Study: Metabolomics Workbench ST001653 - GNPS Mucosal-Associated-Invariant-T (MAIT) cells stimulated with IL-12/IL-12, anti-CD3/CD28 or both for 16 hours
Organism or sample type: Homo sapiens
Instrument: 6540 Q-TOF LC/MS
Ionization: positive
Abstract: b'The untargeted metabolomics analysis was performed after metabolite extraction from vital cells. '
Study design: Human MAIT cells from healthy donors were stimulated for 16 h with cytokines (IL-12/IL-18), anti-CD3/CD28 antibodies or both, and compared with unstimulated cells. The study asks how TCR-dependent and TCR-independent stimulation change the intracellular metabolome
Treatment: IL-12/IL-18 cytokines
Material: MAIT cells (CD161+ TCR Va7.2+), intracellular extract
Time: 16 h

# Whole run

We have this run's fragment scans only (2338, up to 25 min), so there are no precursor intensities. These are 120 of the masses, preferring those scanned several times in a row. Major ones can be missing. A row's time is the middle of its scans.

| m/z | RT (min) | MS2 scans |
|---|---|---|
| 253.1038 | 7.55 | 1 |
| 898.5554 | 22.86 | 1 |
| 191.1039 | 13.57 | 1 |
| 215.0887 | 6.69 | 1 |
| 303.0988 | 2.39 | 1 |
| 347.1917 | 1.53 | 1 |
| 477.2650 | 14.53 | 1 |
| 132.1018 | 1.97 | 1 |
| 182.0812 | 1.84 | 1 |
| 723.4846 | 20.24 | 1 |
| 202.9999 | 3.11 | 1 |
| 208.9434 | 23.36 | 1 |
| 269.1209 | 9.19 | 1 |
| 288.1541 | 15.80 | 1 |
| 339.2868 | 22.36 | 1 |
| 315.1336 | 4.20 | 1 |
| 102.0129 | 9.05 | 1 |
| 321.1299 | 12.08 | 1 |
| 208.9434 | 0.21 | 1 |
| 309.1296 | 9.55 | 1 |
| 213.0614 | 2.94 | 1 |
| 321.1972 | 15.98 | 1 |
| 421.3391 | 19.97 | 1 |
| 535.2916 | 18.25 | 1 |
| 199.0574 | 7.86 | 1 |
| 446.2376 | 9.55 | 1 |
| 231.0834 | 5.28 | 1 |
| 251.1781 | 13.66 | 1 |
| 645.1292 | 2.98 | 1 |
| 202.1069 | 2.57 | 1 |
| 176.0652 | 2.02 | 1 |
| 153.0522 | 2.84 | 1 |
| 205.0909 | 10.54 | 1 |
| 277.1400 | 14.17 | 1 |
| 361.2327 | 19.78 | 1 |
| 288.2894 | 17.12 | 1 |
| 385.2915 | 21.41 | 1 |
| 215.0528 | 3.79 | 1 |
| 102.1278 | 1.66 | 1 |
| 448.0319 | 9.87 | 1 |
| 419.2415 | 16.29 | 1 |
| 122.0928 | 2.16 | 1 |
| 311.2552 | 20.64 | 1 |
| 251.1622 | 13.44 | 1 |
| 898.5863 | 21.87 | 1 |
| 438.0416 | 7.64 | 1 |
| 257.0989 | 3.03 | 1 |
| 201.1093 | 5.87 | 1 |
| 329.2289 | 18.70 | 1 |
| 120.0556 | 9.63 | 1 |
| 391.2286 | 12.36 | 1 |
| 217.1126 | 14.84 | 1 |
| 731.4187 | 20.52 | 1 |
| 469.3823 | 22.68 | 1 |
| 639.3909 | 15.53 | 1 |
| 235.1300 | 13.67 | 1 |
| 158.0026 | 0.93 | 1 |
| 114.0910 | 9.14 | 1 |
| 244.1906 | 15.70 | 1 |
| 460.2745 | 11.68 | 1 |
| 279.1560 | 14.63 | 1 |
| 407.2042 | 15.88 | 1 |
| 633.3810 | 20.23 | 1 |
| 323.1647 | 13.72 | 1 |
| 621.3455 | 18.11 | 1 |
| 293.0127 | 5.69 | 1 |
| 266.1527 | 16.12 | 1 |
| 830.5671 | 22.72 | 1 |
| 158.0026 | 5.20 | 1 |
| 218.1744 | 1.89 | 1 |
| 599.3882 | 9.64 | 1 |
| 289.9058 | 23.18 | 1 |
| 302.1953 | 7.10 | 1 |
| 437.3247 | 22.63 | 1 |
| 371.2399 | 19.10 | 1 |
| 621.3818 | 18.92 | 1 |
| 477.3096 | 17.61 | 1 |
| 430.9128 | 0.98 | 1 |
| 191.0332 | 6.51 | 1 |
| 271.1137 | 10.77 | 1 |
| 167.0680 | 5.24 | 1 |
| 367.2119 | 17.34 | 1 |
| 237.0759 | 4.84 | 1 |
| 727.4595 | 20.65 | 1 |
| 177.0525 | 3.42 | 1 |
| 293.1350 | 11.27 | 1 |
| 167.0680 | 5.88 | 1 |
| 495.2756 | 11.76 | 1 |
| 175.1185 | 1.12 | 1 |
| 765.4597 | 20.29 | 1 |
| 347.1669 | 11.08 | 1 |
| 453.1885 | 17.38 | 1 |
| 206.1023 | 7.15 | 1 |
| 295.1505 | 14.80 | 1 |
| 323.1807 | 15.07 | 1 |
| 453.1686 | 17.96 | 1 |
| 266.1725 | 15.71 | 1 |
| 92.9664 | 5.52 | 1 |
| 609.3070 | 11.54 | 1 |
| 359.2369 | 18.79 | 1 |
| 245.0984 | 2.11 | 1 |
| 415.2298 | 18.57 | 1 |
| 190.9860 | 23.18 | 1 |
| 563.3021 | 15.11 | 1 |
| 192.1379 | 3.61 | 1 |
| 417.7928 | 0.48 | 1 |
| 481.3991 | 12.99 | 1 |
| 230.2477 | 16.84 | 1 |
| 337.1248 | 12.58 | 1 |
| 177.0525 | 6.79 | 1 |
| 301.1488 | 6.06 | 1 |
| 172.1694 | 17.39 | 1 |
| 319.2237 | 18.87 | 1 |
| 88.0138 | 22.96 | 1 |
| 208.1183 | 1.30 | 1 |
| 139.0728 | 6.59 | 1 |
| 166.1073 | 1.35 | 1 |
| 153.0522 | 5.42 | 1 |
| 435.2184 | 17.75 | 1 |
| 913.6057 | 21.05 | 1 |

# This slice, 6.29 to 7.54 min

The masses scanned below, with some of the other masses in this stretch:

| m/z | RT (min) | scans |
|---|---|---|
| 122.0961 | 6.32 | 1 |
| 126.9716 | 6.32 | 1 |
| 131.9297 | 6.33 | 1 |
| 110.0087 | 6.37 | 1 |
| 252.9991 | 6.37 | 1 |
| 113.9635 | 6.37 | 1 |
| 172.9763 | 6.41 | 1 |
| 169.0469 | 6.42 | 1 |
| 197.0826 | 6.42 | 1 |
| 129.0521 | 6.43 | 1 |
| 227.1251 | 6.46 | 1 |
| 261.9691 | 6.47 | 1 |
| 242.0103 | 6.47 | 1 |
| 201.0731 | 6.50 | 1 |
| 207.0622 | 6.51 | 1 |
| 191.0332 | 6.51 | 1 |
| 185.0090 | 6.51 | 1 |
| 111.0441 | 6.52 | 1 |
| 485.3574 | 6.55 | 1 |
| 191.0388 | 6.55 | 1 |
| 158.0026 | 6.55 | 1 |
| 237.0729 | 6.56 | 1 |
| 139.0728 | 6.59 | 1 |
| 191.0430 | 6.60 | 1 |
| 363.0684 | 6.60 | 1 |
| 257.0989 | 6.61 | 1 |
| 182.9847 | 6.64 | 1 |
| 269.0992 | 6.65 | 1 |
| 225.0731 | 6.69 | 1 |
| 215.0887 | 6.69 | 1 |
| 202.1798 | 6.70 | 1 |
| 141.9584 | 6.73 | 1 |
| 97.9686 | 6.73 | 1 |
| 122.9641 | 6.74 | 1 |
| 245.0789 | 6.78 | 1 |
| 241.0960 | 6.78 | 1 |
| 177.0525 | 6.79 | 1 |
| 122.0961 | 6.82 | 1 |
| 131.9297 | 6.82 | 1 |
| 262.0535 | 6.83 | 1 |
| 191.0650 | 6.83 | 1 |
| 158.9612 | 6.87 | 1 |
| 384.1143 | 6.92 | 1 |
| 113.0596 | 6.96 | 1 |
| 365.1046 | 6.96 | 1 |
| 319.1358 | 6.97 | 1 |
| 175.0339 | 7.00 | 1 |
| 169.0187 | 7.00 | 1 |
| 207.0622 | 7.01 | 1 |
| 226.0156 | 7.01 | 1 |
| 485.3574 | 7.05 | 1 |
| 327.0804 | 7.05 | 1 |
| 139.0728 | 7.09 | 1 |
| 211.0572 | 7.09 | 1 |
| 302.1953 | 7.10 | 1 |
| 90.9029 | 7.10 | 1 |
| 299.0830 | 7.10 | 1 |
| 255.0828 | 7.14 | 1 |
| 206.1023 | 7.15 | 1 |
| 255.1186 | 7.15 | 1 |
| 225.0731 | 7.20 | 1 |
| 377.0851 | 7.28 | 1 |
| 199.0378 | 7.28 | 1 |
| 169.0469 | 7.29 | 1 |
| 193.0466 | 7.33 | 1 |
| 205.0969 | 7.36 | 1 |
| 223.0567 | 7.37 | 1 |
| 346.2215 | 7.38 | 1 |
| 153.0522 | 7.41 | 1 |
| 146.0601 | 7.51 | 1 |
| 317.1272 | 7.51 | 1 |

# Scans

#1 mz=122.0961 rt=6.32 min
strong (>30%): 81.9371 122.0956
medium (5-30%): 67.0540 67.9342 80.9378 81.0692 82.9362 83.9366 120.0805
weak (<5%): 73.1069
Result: Ion formula probably C8H12N+. Some main peaks are unassigned, so the spectrum may be mixed.

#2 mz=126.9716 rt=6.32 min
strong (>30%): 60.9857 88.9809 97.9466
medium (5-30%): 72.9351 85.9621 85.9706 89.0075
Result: Reads as inorganic or metal-containing ion.

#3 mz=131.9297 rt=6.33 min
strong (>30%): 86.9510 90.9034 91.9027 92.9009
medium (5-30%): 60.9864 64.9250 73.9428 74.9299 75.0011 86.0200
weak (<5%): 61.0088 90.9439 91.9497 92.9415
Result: Reads as inorganic or metal-containing ion.

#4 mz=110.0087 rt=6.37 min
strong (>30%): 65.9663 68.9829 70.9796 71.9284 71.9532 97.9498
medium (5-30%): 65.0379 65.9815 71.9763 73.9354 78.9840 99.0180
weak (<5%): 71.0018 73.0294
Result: Reads as inorganic or metal-containing ion.

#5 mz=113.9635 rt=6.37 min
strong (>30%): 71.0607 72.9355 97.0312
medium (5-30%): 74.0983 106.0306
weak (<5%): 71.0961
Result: Reads as inorganic or metal-containing ion. A better scan would help confirm this.

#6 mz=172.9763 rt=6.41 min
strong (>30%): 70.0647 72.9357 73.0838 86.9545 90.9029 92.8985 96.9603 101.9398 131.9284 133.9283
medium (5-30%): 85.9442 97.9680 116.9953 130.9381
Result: Reads as inorganic or metal-containing ion.

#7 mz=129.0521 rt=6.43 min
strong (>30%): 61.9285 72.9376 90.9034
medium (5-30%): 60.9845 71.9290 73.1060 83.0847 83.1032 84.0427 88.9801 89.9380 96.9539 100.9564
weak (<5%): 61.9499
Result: Reads as inorganic or metal-containing ion. A better scan would help confirm this.

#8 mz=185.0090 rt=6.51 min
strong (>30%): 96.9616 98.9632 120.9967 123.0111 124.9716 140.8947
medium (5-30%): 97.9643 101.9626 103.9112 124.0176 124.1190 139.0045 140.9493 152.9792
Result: Reads as inorganic or metal-containing ion.

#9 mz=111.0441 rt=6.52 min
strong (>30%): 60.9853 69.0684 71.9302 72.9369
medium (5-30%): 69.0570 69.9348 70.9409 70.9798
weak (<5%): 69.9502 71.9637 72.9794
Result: Ion C6H7O2+, likely [M+H]+ of C6H6O2; structure open. Some main peaks are unassigned, so the spectrum may be mixed.

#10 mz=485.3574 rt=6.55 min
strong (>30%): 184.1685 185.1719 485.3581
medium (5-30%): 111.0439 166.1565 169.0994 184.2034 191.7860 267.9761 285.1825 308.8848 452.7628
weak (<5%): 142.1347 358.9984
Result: Ion formula probably C26H49N2O6+.
Chance of each structure for C26H48N2O6 [M+H]+:
CC(C)C1CC(OC(=O)CCC(=O)OC2CC(C(C)C)N(O)C(C(C)C)C2)CC(C(C)C)N1O, p=0.15
CC(O)N1C(C)(C)CC(OC(=O)CCC(=O)OC2CC(C)(C)N(C(C)O)C(C)(C)C2)CC1(C)C, p=0.08
CC1(C)CC(OC(=O)CCC(=O)OC2CC(C)(C)N(CCO)C(C)(C)C2)CC(C)(C)N1CCO, p=0.07
CCON1C(C)(C)CC(OC(=O)CCC(=O)OC2CC(C)(C)N(OCC)C(C)(C)C2)CC1(C)C, p=0.05
not listed, p=0.65
Assigned peaks:
m/z 485.3581 C26H49N2O6+ (precursor)
m/z 184.1685 C11H22NO+
m/z 111.0439 C6H7O2+

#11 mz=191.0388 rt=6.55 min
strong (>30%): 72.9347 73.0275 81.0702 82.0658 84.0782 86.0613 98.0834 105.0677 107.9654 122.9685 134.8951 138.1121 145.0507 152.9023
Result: Unknown.

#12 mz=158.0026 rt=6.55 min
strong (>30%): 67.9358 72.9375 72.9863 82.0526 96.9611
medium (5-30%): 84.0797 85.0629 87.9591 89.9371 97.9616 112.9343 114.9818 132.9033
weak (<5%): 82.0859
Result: Reads as inorganic or metal-containing ion.

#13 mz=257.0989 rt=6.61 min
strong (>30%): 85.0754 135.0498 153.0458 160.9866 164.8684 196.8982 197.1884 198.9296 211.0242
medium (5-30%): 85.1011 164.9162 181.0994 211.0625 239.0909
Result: Unknown.

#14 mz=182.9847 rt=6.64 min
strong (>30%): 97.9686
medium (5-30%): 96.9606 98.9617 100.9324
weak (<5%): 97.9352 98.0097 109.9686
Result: Reads as inorganic or metal-containing ion.

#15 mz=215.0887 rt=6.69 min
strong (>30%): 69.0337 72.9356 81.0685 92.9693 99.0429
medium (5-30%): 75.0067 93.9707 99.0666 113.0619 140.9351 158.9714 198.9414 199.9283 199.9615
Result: Ion formula probably C14H15S+. A better scan would help confirm this. Some main peaks are unassigned, so the spectrum may be mixed.

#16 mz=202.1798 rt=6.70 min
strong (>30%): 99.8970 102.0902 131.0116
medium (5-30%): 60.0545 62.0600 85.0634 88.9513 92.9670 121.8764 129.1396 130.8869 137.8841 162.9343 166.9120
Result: [M+H]+ of C11H23NO2, probably 4-Hydroxy-1-(2-hydroxyethyl)-2,2,6,6-tetramethylpiperidine, CC1(C)CC(O)CC(C)(C)N1CCO. Some main peaks are unassigned, so the spectrum may be mixed.

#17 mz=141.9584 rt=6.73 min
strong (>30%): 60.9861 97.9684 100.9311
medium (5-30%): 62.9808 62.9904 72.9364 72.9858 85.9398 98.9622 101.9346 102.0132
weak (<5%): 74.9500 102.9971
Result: Reads as inorganic or metal-containing ion.

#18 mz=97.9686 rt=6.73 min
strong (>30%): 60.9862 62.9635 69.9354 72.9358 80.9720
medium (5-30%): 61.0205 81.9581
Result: Reads as inorganic or metal-containing ion.

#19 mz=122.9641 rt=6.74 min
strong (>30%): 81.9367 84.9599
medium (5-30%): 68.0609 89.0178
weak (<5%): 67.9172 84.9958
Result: Reads as inorganic or metal-containing ion.

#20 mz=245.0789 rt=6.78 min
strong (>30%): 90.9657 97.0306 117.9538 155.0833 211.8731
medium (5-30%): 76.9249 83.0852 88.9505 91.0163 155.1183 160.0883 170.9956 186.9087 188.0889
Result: Unassigned.

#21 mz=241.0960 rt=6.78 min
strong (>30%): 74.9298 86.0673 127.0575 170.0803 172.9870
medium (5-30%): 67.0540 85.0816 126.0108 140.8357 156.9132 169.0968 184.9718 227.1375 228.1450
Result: No confident match or formula.

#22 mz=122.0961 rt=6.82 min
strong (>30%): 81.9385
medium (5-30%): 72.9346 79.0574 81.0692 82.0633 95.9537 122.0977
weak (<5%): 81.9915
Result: Ion formula probably C8H12N+. Some main peaks are unassigned, so the spectrum may be mixed.

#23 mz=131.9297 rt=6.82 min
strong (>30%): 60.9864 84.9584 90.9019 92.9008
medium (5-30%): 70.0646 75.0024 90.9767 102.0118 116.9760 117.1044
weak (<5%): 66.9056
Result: Reads as inorganic or metal-containing ion.

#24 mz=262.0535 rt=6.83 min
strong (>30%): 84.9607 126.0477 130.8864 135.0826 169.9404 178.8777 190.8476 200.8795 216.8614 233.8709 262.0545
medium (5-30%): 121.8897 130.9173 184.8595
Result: Reads as inorganic or metal-containing ion.

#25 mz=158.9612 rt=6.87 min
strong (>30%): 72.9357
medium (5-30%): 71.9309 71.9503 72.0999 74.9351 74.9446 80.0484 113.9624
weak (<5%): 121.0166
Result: Reads as inorganic or metal-containing ion.

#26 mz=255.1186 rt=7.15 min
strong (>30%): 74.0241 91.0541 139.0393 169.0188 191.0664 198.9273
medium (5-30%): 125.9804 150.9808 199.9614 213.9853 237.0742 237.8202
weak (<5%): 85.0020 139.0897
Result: No annotation.

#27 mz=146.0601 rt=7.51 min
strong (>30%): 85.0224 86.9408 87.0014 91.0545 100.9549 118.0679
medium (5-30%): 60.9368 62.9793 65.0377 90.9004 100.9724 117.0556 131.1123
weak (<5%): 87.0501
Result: The ion is C9H8NO+. Some main peaks are unassigned, so the spectrum may be mixed.

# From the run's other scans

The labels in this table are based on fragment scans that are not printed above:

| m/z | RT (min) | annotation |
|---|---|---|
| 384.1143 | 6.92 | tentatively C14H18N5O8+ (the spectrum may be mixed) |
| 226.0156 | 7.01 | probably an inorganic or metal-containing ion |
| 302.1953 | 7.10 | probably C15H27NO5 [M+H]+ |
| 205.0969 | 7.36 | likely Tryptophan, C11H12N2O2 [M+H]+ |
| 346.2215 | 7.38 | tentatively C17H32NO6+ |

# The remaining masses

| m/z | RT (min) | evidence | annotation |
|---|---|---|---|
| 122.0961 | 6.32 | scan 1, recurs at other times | tentatively C8H12N+ (the spectrum may be mixed) (perhaps background, or a peak's tail) |
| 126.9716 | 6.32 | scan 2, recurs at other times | probably an inorganic or metal-containing ion (perhaps background, or a peak's tail) |
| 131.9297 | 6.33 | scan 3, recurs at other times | probably an inorganic or metal-containing ion (perhaps background, or a peak's tail) |
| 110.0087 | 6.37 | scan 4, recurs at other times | probably an inorganic or metal-containing ion (perhaps background, or a peak's tail) |
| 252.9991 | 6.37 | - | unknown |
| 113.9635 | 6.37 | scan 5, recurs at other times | probably an inorganic or metal-containing ion (perhaps background, or a peak's tail) |
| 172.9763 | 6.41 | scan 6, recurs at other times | probably an inorganic or metal-containing ion (perhaps background, or a peak's tail) |
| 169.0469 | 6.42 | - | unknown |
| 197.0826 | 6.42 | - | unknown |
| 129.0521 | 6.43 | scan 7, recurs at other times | probably an inorganic or metal-containing ion (perhaps background, or a peak's tail) |
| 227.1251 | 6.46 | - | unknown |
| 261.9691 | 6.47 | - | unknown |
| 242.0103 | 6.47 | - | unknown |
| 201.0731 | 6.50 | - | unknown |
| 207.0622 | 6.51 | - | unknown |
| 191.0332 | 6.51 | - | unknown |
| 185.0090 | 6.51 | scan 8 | probably an inorganic or metal-containing ion |
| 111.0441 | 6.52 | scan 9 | probably C6H6O2 [M+H]+ (the spectrum may be mixed) |
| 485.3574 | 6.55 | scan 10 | tentatively C26H49N2O6+ |
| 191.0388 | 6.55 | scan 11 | unknown |
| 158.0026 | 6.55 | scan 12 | probably an inorganic or metal-containing ion |
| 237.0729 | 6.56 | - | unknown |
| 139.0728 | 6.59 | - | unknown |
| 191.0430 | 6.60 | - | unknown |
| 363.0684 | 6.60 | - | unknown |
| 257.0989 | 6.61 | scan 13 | unknown |
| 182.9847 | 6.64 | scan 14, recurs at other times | probably an inorganic or metal-containing ion (perhaps background, or a peak's tail) |
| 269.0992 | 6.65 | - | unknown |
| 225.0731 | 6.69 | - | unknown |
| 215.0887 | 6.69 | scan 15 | tentatively C14H15S+ (the spectrum may be mixed) |
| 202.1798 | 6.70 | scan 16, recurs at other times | likely 4-Hydroxy-1-(2-hydroxyethyl)-2,2,6,6-tetramethylpiperidine, C11H23NO2 [M+H]+ (the spectrum may be mixed), usually a lab contaminant (perhaps background, or a peak's tail) |
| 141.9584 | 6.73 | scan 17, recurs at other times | probably an inorganic or metal-containing ion (perhaps background, or a peak's tail) |
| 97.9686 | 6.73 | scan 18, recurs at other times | probably an inorganic or metal-containing ion (perhaps background, or a peak's tail) |
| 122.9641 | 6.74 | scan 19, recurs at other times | probably an inorganic or metal-containing ion (perhaps background, or a peak's tail) |
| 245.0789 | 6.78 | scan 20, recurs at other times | unknown (perhaps background, or a peak's tail) |
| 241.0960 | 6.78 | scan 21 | unknown |
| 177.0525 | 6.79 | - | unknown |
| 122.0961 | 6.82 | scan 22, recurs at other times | tentatively C8H12N+ (the spectrum may be mixed) (perhaps background, or a peak's tail) |
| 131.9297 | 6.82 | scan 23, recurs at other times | probably an inorganic or metal-containing ion (perhaps background, or a peak's tail) |
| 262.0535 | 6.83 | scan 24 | probably an inorganic or metal-containing ion |
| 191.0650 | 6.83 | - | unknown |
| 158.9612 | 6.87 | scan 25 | probably an inorganic or metal-containing ion |
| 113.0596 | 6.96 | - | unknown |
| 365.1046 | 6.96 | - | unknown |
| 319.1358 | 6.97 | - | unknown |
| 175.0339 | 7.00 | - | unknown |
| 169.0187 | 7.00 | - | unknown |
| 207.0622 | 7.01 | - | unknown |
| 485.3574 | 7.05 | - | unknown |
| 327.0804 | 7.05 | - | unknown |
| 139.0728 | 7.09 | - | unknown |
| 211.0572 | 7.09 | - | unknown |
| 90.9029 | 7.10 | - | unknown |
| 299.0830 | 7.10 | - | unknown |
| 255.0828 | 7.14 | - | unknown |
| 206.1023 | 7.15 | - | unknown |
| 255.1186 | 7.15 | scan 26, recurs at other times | unknown (perhaps background, or a peak's tail) |
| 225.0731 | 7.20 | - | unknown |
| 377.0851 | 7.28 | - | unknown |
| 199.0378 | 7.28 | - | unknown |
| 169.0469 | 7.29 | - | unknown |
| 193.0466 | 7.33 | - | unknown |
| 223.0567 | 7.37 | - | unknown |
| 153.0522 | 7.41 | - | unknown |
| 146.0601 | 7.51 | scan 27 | probably C9H8NO+ (the spectrum may be mixed) |
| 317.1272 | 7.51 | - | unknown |